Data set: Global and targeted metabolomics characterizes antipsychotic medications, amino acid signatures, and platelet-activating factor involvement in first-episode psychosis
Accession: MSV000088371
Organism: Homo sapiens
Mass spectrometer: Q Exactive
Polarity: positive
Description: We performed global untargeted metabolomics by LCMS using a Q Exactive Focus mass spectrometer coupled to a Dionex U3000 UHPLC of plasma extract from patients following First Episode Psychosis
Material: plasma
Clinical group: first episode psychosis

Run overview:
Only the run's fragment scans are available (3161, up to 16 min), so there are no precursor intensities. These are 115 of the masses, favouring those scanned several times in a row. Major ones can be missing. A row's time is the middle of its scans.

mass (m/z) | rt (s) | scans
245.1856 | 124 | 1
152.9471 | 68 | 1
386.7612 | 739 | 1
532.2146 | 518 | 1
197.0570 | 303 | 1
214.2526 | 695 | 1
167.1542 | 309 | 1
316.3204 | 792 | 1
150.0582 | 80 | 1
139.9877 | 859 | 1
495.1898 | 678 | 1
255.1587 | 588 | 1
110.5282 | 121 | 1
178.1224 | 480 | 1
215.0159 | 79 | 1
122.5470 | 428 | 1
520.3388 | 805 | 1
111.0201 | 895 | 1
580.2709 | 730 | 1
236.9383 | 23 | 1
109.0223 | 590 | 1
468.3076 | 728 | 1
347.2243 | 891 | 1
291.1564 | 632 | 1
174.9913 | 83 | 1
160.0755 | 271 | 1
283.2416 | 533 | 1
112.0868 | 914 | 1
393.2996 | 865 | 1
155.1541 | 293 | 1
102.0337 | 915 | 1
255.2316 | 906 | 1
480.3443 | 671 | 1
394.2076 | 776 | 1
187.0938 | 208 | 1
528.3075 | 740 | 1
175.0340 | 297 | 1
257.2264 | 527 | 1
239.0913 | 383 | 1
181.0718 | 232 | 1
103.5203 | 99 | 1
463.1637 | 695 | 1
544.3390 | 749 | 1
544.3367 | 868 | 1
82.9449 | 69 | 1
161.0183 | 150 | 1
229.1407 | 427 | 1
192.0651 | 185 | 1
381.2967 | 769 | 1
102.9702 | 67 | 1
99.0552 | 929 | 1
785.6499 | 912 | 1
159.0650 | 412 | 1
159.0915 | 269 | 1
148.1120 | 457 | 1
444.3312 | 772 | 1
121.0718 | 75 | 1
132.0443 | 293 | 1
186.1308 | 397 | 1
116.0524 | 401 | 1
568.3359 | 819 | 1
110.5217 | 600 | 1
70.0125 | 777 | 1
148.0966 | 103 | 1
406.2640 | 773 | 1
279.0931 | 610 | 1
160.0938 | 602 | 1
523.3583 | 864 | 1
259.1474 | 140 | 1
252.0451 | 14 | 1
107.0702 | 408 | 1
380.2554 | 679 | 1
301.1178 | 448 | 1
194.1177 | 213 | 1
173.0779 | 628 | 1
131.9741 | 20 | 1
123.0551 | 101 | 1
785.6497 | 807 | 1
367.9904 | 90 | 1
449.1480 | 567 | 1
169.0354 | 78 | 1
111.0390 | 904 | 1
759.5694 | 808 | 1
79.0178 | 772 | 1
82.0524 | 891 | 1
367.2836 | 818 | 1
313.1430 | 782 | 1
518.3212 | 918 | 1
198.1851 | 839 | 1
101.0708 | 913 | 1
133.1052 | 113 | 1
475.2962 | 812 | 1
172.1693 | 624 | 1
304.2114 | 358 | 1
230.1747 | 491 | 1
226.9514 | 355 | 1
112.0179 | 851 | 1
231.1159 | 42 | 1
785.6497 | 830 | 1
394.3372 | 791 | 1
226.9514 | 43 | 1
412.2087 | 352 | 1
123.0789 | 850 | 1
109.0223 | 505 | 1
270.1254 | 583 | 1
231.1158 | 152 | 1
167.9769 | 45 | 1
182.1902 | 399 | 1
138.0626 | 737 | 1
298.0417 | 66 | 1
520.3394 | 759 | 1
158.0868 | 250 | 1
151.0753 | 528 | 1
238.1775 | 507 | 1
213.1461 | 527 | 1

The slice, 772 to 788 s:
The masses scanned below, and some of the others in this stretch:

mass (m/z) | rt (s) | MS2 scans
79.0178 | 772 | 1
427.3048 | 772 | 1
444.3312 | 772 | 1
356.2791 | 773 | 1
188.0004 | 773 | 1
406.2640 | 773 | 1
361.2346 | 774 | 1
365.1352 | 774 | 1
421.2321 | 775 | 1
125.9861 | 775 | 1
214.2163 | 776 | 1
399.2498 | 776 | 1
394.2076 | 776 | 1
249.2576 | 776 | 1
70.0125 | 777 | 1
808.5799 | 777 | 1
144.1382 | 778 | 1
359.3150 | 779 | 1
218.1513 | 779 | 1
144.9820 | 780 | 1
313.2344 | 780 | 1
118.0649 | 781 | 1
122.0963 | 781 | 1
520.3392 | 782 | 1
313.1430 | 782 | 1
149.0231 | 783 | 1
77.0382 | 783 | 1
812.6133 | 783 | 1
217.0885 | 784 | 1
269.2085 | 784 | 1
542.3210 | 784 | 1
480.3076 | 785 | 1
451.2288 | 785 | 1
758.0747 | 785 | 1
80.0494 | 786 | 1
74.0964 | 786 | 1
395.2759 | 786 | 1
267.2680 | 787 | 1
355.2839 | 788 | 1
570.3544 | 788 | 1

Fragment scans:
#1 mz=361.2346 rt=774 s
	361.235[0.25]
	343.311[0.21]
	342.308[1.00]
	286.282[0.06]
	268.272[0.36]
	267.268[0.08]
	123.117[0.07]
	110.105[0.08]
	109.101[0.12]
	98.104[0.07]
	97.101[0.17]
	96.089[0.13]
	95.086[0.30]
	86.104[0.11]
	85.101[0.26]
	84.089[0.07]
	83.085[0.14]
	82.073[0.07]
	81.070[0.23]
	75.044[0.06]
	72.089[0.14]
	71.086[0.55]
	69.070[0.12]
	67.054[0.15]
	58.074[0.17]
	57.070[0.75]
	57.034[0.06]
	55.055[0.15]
Ion formula C20H34NaO4+; adduct and structure open. Another ion of the same compound would help confirm this.
Annotated peaks: m/z 361.235 C20H34NaO4+ (precursor) | m/z 123.117 C9H15+ | m/z 109.101 C8H13+ | m/z 97.101 C7H13+ | m/z 95.086 C7H11+ | m/z 85.101 C6H13+ | m/z 83.085 C6H11+ | m/z 81.070 C6H9+ | m/z 75.044 C3H7O2+ | m/z 71.086 C5H11+ | m/z 69.070 C5H9+ | m/z 67.054 C5H7+ | m/z 57.070 C4H9+ | m/z 57.034 C3H5O+ | m/z 55.055 C4H7+

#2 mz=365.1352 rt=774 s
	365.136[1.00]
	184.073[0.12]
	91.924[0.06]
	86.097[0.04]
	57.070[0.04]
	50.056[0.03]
Small ions: 86.097 C5H12N+, 57.070 C4H9+.

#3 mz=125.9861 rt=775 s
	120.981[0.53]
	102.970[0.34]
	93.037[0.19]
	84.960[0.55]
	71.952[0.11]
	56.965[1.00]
Reads as inorganic or metal-containing ion.

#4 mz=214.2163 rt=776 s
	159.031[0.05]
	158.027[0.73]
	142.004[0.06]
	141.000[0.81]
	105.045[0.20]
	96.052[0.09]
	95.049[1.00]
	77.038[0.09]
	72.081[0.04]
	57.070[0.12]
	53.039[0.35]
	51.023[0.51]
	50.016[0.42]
Best ion formula, uncertain: C13H28NO+.

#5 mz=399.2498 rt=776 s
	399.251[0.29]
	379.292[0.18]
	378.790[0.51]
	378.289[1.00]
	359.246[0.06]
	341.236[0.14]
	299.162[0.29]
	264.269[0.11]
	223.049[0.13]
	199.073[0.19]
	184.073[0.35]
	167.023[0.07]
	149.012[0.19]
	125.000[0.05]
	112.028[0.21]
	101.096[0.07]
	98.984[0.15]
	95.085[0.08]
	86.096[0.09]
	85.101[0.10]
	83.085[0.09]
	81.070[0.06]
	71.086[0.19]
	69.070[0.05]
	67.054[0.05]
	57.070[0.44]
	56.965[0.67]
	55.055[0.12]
Small ions: 101.096 C6H13O+, 95.085 C7H11+, 86.096 C5H12N+, 85.101 C6H13+, 83.085 C6H11+, 81.070 C6H9+, 71.086 C5H11+, 69.070 C5H9+, 67.054 C5H7+, 57.070 C4H9+, 55.055 C4H7+.

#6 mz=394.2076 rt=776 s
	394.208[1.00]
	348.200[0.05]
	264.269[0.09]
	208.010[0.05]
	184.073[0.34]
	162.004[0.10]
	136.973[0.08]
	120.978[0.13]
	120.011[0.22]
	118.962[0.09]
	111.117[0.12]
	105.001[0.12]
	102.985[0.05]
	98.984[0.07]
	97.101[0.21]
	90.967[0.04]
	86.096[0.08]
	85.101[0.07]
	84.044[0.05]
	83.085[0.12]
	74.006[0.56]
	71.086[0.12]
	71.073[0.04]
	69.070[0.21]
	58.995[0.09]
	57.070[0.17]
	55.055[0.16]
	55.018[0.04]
Ranked ion formulas (unconfirmed): C18H36NO4S2+, score 0.66. Top candidate: [M+H]+ of C18H35NO4S2. Assuming C18H36NO4S2+: peaks explained: 208.010 C6H10NO3S2+, 162.004 C5H8NOS2+, 136.973 C3H5O2S2+, 120.978 C3H5OS2+, 120.011 C3H6NO2S+, 118.962 C3H3OS2+, 111.117 C8H15+, 105.001 C3H5O2S+, 102.985 C3H3O2S+, 97.101 C7H13+, 90.967 C2H3S2+, 86.096 C5H12N+, 85.101 C6H13+, 84.044 C4H6NO+, 83.085 C6H11+, 74.006 C2H4NS+, 71.086 C5H11+, 69.070 C5H9+, 58.995 C2H3S+, 57.070 C4H9+, 55.055 C4H7+, 55.018 C3H3O+.

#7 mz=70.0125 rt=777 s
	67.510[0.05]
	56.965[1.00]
Reads as inorganic or metal-containing ion. This scan alone may not settle the call.

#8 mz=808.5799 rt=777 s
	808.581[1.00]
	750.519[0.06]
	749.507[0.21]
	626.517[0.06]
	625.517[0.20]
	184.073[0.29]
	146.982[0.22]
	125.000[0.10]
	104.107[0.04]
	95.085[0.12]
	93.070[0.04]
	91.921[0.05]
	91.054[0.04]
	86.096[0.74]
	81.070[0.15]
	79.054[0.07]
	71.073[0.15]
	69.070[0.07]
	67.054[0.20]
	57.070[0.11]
C44H84NNaO8P+; most likely C44H84NO8P as [M+Na]+. No structure assigned. Likely class: Glycerophospholipids.
Annotated peaks: m/z 808.581 C44H84NNaO8P+ (precursor) | m/z 749.507 C41H75NaO8P+ | m/z 146.982 C2H5NaO4P+ | m/z 104.107 C5H14NO+ | m/z 95.085 C7H11+ | m/z 93.070 C7H9+ | m/z 91.054 C7H7+ | m/z 86.096 C5H12N+ | m/z 81.070 C6H9+ | m/z 79.054 C6H7+ | m/z 69.070 C5H9+ | m/z 67.054 C5H7+ | m/z 57.070 C4H9+

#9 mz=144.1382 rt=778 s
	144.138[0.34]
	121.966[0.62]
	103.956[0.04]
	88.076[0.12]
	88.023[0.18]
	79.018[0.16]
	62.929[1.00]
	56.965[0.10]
Ion formula C8H18NO+; adduct and structure open. This scan alone may not settle the call. Much of the strong signal is not assigned to this ion.

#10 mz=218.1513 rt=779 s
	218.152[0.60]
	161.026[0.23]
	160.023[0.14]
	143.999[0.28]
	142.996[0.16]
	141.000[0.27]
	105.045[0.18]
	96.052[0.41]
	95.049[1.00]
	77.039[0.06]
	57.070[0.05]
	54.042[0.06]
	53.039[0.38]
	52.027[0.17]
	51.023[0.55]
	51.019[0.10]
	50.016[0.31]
C12H21NNaO+; most likely C12H21NO as [M+Na]+. No structure assigned. Another ion of the same compound would help confirm this.
Annotated peaks: m/z 218.152 C12H21NNaO+ (precursor) | m/z 95.049 C6H7O+ | m/z 77.039 C6H5+ | m/z 57.070 C4H9+ | m/z 53.039 C4H5+ | m/z 51.023 C4H3+ | m/z 50.016 C4H2+•

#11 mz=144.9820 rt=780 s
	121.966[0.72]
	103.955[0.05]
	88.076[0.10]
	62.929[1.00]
Reads as inorganic or metal-containing ion.

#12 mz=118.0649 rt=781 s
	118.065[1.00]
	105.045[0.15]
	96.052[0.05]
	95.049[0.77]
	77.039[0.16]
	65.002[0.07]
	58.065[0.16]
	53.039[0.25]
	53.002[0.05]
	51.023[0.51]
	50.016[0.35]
Ion formula C8H8N+; adduct and structure open.
Annotated peaks: m/z 118.065 C8H8N+ (precursor) | m/z 77.039 C6H5+ | m/z 53.039 C4H5+ | m/z 51.023 C4H3+ | m/z 50.016 C4H2+•

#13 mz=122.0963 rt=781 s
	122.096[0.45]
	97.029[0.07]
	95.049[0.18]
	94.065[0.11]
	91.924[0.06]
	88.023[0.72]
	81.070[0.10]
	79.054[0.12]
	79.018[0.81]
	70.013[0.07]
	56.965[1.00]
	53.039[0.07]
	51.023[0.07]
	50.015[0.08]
Best ion formula, uncertain: C8H12N+. The call may need more than this one scan. Much of the strong signal is not assigned to this ion.

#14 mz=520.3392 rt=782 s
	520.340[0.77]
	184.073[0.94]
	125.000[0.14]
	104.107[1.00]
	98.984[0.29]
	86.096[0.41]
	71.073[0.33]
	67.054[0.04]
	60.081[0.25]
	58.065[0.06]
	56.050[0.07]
[M+H]+ of LPC 18:2, C26H50NO7P (rule-based lipid annotation). Double-bond position and branching are not determined.
Annotated peaks: m/z 520.340 C26H51NO7P+ (precursor) | m/z 184.073 C5H15NO4P+ | m/z 125.000 C2H6O4P+ | m/z 104.107 C5H14NO+ | m/z 98.984 H4O4P+ | m/z 86.096 C5H12N+ | m/z 67.054 C5H7+ | m/z 60.081 C3H10N+ | m/z 58.065 C3H8N+ | m/z 56.050 C3H6N+

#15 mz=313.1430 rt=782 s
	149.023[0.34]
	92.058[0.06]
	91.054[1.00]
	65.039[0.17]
[M+H]+ of C19H20O4; probably Benzyl butyl phthalate, CCCCOC(=O)c1ccccc1C(=O)OCc1ccccc1 or a near isomer. Likely class: Benzene and substituted derivatives.
Annotated peaks: m/z 149.023 C8H5O3+ | m/z 91.054 C7H7+ | m/z 65.039 C5H5+

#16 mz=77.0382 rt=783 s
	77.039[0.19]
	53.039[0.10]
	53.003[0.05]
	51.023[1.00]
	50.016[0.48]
Best ion formula, uncertain: C6H5+.
Possible structures for C6H6O [M+H-H2O]+ (probability): Phenol, Oc1ccccc1: 39% | something else: 61%
Annotated peaks: m/z 77.039 C6H5+ (precursor) | m/z 51.023 C4H3+ | m/z 50.016 C4H2+•

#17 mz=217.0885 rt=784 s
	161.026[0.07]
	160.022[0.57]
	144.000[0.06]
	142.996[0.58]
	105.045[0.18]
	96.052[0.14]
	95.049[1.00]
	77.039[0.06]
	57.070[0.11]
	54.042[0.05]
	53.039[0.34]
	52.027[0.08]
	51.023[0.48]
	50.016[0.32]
Small ions: 95.049 C6H7O+, 57.070 C4H9+, 53.039 C4H5+, 51.023 C4H3+.

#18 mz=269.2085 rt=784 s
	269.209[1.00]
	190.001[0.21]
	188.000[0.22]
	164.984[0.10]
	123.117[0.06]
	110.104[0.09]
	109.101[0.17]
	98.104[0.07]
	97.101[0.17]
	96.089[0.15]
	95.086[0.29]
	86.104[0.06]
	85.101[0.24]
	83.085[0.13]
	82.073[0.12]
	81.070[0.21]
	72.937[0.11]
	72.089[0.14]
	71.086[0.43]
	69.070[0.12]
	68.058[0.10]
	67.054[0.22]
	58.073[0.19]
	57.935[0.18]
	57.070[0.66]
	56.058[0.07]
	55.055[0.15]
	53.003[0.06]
C14H30NaO3+; most likely C14H30O3 as [M+Na]+. No structure assigned.
Possible structures for C14H30O3 [M+Na]+ (probability): 2-(2-decoxyethoxy)ethanol, CCCCCCCCCCOCCOCCO: 7% | 1-(trioxidanyl)tetradecane, CCCCCCCCCCCCCCOOO: 4% | something else: 89%
Annotated peaks: m/z 269.209 C14H30NaO3+ (precursor) | m/z 123.117 C9H15+ | m/z 109.101 C8H13+ | m/z 97.101 C7H13+ | m/z 95.086 C7H11+ | m/z 85.101 C6H13+ | m/z 83.085 C6H11+ | m/z 81.070 C6H9+ | m/z 71.086 C5H11+ | m/z 69.070 C5H9+ | m/z 67.054 C5H7+ | m/z 57.070 C4H9+ | m/z 55.055 C4H7+

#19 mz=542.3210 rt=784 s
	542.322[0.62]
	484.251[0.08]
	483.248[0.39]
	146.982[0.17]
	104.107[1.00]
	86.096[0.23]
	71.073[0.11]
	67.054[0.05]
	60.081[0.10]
Elutes with scan 14, and together they fit one molecule, C26H50NO7P, as [M+H]+ there and [M+Na]+ here. The ion is then C26H50NNaO7P+.
Annotated peaks: m/z 542.322 C26H50NNaO7P+ (precursor) | m/z 483.248 C23H41NaO7P+ | m/z 146.982 C2H5NaO4P+ | m/z 104.107 C5H14NO+ | m/z 86.096 C5H12N+ | m/z 67.054 C5H7+ | m/z 60.081 C3H10N+

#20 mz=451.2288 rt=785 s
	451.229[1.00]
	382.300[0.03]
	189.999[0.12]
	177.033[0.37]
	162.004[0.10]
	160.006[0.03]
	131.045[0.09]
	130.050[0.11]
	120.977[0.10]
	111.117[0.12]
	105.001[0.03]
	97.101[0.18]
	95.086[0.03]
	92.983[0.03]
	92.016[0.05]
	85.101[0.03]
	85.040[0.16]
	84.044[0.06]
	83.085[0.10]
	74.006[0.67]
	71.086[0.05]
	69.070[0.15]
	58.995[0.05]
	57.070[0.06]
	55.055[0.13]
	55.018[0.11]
Ranked ion formulas (unconfirmed): C20H39N2O5S2+, score 0.09. Small ions: 130.050 C5H8NO3+, 111.117 C8H15+, 97.101 C7H13+, 85.040 C3H5N2O+, 84.044 C4H6NO+, 83.085 C6H11+, 71.086 C5H11+, 69.070 C5H9+, 57.070 C4H9+, 55.055 C4H7+, 55.018 C3H3O+.

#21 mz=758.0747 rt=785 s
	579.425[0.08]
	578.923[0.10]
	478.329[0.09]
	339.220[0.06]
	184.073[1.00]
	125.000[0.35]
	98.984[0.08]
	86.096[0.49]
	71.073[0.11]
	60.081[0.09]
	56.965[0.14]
Small ions: 86.096 C5H12N+, 60.081 C3H10N+.

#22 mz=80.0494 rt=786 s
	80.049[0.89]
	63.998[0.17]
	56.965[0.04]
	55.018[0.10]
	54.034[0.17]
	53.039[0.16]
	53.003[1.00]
Ion formula C5H6N+; adduct and structure open. This scan alone may not settle the call.

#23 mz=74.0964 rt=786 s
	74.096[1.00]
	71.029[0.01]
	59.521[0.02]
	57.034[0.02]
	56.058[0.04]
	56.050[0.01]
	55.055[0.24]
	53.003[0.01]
Best ion formula, uncertain: C4H12N+.

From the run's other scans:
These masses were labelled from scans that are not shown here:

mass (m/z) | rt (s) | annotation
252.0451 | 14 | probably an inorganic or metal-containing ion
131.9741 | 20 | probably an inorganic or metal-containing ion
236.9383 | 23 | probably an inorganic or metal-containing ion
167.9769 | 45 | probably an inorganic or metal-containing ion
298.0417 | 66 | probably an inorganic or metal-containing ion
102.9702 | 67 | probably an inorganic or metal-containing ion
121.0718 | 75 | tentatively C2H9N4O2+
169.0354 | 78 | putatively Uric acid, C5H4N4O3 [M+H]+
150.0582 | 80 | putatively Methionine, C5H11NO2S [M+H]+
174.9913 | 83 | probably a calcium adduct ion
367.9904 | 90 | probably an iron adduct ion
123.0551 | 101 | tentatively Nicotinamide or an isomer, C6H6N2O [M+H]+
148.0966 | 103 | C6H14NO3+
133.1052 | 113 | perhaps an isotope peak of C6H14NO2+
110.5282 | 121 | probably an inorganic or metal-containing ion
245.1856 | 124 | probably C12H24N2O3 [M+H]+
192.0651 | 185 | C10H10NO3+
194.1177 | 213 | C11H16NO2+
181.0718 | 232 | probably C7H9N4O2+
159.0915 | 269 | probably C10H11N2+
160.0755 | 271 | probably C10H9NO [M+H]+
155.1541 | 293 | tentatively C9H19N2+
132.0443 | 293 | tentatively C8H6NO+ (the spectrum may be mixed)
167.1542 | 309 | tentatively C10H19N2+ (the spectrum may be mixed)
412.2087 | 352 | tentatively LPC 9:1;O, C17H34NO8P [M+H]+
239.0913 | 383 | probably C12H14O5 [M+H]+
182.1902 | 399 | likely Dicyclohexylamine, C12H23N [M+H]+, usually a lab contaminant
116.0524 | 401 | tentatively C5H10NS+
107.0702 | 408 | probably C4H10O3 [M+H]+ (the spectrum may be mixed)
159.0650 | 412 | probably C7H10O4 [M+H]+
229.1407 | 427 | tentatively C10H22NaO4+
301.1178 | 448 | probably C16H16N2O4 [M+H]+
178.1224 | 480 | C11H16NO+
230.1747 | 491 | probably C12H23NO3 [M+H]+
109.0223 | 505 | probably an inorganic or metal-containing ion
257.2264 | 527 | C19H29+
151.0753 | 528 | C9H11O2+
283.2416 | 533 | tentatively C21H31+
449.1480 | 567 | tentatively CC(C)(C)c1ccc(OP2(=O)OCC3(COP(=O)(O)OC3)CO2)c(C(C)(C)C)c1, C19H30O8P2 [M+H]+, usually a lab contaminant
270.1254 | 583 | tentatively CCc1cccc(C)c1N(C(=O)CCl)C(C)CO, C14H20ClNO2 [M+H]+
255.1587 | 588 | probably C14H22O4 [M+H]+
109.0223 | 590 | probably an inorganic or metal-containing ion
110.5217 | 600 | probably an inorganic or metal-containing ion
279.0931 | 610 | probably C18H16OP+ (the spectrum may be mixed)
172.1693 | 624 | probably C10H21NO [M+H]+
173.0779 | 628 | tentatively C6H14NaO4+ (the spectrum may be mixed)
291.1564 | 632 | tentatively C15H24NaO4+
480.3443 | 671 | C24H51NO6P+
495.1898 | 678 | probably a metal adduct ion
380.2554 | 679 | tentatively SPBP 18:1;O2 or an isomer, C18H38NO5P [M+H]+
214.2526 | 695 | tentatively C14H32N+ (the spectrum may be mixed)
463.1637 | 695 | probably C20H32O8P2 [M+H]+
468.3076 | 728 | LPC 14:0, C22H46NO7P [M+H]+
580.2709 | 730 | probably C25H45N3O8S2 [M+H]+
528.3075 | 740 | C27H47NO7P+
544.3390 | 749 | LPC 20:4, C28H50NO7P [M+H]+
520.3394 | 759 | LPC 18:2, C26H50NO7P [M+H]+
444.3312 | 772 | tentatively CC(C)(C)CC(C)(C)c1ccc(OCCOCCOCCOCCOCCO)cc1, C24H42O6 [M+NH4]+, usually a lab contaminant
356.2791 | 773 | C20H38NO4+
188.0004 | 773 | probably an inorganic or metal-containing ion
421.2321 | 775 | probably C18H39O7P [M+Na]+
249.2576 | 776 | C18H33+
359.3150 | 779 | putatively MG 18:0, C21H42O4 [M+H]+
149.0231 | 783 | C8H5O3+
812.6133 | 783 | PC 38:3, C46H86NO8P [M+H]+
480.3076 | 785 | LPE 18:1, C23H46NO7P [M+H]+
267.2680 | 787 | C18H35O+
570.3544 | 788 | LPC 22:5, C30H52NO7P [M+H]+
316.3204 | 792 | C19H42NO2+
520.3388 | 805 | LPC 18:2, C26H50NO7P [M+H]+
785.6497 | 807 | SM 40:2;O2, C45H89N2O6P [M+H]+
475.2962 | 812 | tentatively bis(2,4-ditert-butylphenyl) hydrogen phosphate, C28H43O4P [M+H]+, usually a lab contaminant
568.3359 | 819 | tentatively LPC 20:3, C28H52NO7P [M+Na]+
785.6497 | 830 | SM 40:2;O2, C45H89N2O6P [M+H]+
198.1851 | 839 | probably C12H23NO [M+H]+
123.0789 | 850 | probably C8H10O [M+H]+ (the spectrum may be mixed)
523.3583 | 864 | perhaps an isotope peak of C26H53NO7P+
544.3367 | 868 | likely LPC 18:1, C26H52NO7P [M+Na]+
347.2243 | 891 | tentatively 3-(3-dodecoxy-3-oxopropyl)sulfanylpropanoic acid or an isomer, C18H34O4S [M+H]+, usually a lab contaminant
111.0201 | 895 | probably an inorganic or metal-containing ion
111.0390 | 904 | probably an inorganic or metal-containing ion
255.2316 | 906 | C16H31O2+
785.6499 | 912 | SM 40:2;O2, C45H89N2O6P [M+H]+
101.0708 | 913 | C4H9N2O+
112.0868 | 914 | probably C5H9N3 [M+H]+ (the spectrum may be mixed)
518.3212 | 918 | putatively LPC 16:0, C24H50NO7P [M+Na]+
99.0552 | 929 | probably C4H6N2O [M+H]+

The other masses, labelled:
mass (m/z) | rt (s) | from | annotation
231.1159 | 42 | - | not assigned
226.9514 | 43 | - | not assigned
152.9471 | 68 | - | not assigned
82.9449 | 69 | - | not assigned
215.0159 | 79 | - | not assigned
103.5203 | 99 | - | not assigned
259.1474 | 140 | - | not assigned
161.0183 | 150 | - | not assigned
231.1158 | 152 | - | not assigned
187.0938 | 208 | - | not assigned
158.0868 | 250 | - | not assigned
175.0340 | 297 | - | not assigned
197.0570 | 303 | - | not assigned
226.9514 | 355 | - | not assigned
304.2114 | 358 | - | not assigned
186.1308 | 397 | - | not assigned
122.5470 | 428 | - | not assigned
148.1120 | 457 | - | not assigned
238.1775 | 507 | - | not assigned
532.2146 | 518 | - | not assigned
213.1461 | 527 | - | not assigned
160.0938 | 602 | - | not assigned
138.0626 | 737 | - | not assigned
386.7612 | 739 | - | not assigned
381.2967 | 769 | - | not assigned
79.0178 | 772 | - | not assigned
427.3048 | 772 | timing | probably [M+H]+ of the molecule that gives 444.3312 (tentatively CC(C)(C)CC(C)(C)c1ccc(OCCOCCOCCOCCOCCO)cc1), usually a lab contaminant
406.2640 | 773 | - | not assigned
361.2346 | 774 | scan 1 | probably C20H34NaO4+
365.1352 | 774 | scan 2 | not assigned
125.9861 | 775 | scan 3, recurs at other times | probably an inorganic or metal-containing ion (perhaps background, or a peak's tail)
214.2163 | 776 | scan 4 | tentatively C13H28NO+
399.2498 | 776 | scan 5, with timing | probably [M+H]+ of the molecule that gives 421.2321 (C18H39O7P)
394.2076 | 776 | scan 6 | not assigned
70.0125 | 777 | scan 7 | probably an inorganic or metal-containing ion
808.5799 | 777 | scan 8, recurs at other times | probably C44H84NO8P [M+Na]+ (perhaps background, or a peak's tail)
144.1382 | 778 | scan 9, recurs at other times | probably C8H18NO+ (the spectrum may be mixed) (perhaps background, or a peak's tail)
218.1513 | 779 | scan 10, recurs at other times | probably C12H21NO [M+Na]+ (perhaps background, or a peak's tail)
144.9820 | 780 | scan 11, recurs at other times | probably an inorganic or metal-containing ion (perhaps background, or a peak's tail)
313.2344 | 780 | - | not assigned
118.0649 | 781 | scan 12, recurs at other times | C8H8N+ (perhaps background, or a peak's tail)
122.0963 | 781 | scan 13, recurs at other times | tentatively C8H12N+ (the spectrum may be mixed) (perhaps background, or a peak's tail)
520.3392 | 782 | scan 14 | LPC 18:2, C26H50NO7P [M+H]+
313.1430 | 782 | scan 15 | likely Benzyl butyl phthalate or an isomer, C19H20O4 [M+H]+, usually a lab contaminant
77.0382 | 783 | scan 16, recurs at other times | tentatively C6H5+ (perhaps background, or a peak's tail)
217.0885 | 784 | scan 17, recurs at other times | not assigned (perhaps background, or a peak's tail)
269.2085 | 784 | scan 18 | probably C14H30O3 [M+Na]+
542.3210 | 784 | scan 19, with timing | probably [M+Na]+ of the molecule that gives 520.3392 (LPC 18:2)
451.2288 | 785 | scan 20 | not assigned
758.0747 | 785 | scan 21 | not assigned
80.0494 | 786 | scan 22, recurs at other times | probably C5H6N+ (perhaps background, or a peak's tail)
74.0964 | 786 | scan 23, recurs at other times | tentatively C4H12N+ (perhaps background, or a peak's tail)
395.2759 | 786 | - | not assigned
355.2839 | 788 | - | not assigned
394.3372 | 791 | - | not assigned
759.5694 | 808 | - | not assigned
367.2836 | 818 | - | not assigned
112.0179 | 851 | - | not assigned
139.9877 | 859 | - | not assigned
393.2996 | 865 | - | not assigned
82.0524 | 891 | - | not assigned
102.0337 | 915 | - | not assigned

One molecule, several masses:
- At 772 s, 2 masses probably come from one molecule, tentatively CC(C)(C)CC(C)(C)c1ccc(OCCOCCOCCOCCOCCO)cc1 (C24H42O6), usually a lab contaminant: 444.3312 [M+NH4]+ and 427.3048 [M+H]+.
- At 775 s, 2 masses probably come from one molecule, C18H39O7P: 421.2321 [M+Na]+ and 399.2498 [M+H]+.
- At 782 s, 2 masses probably come from one molecule, LPC 18:2 (C26H50NO7P): 520.3392 [M+H]+ and 542.3210 [M+Na]+.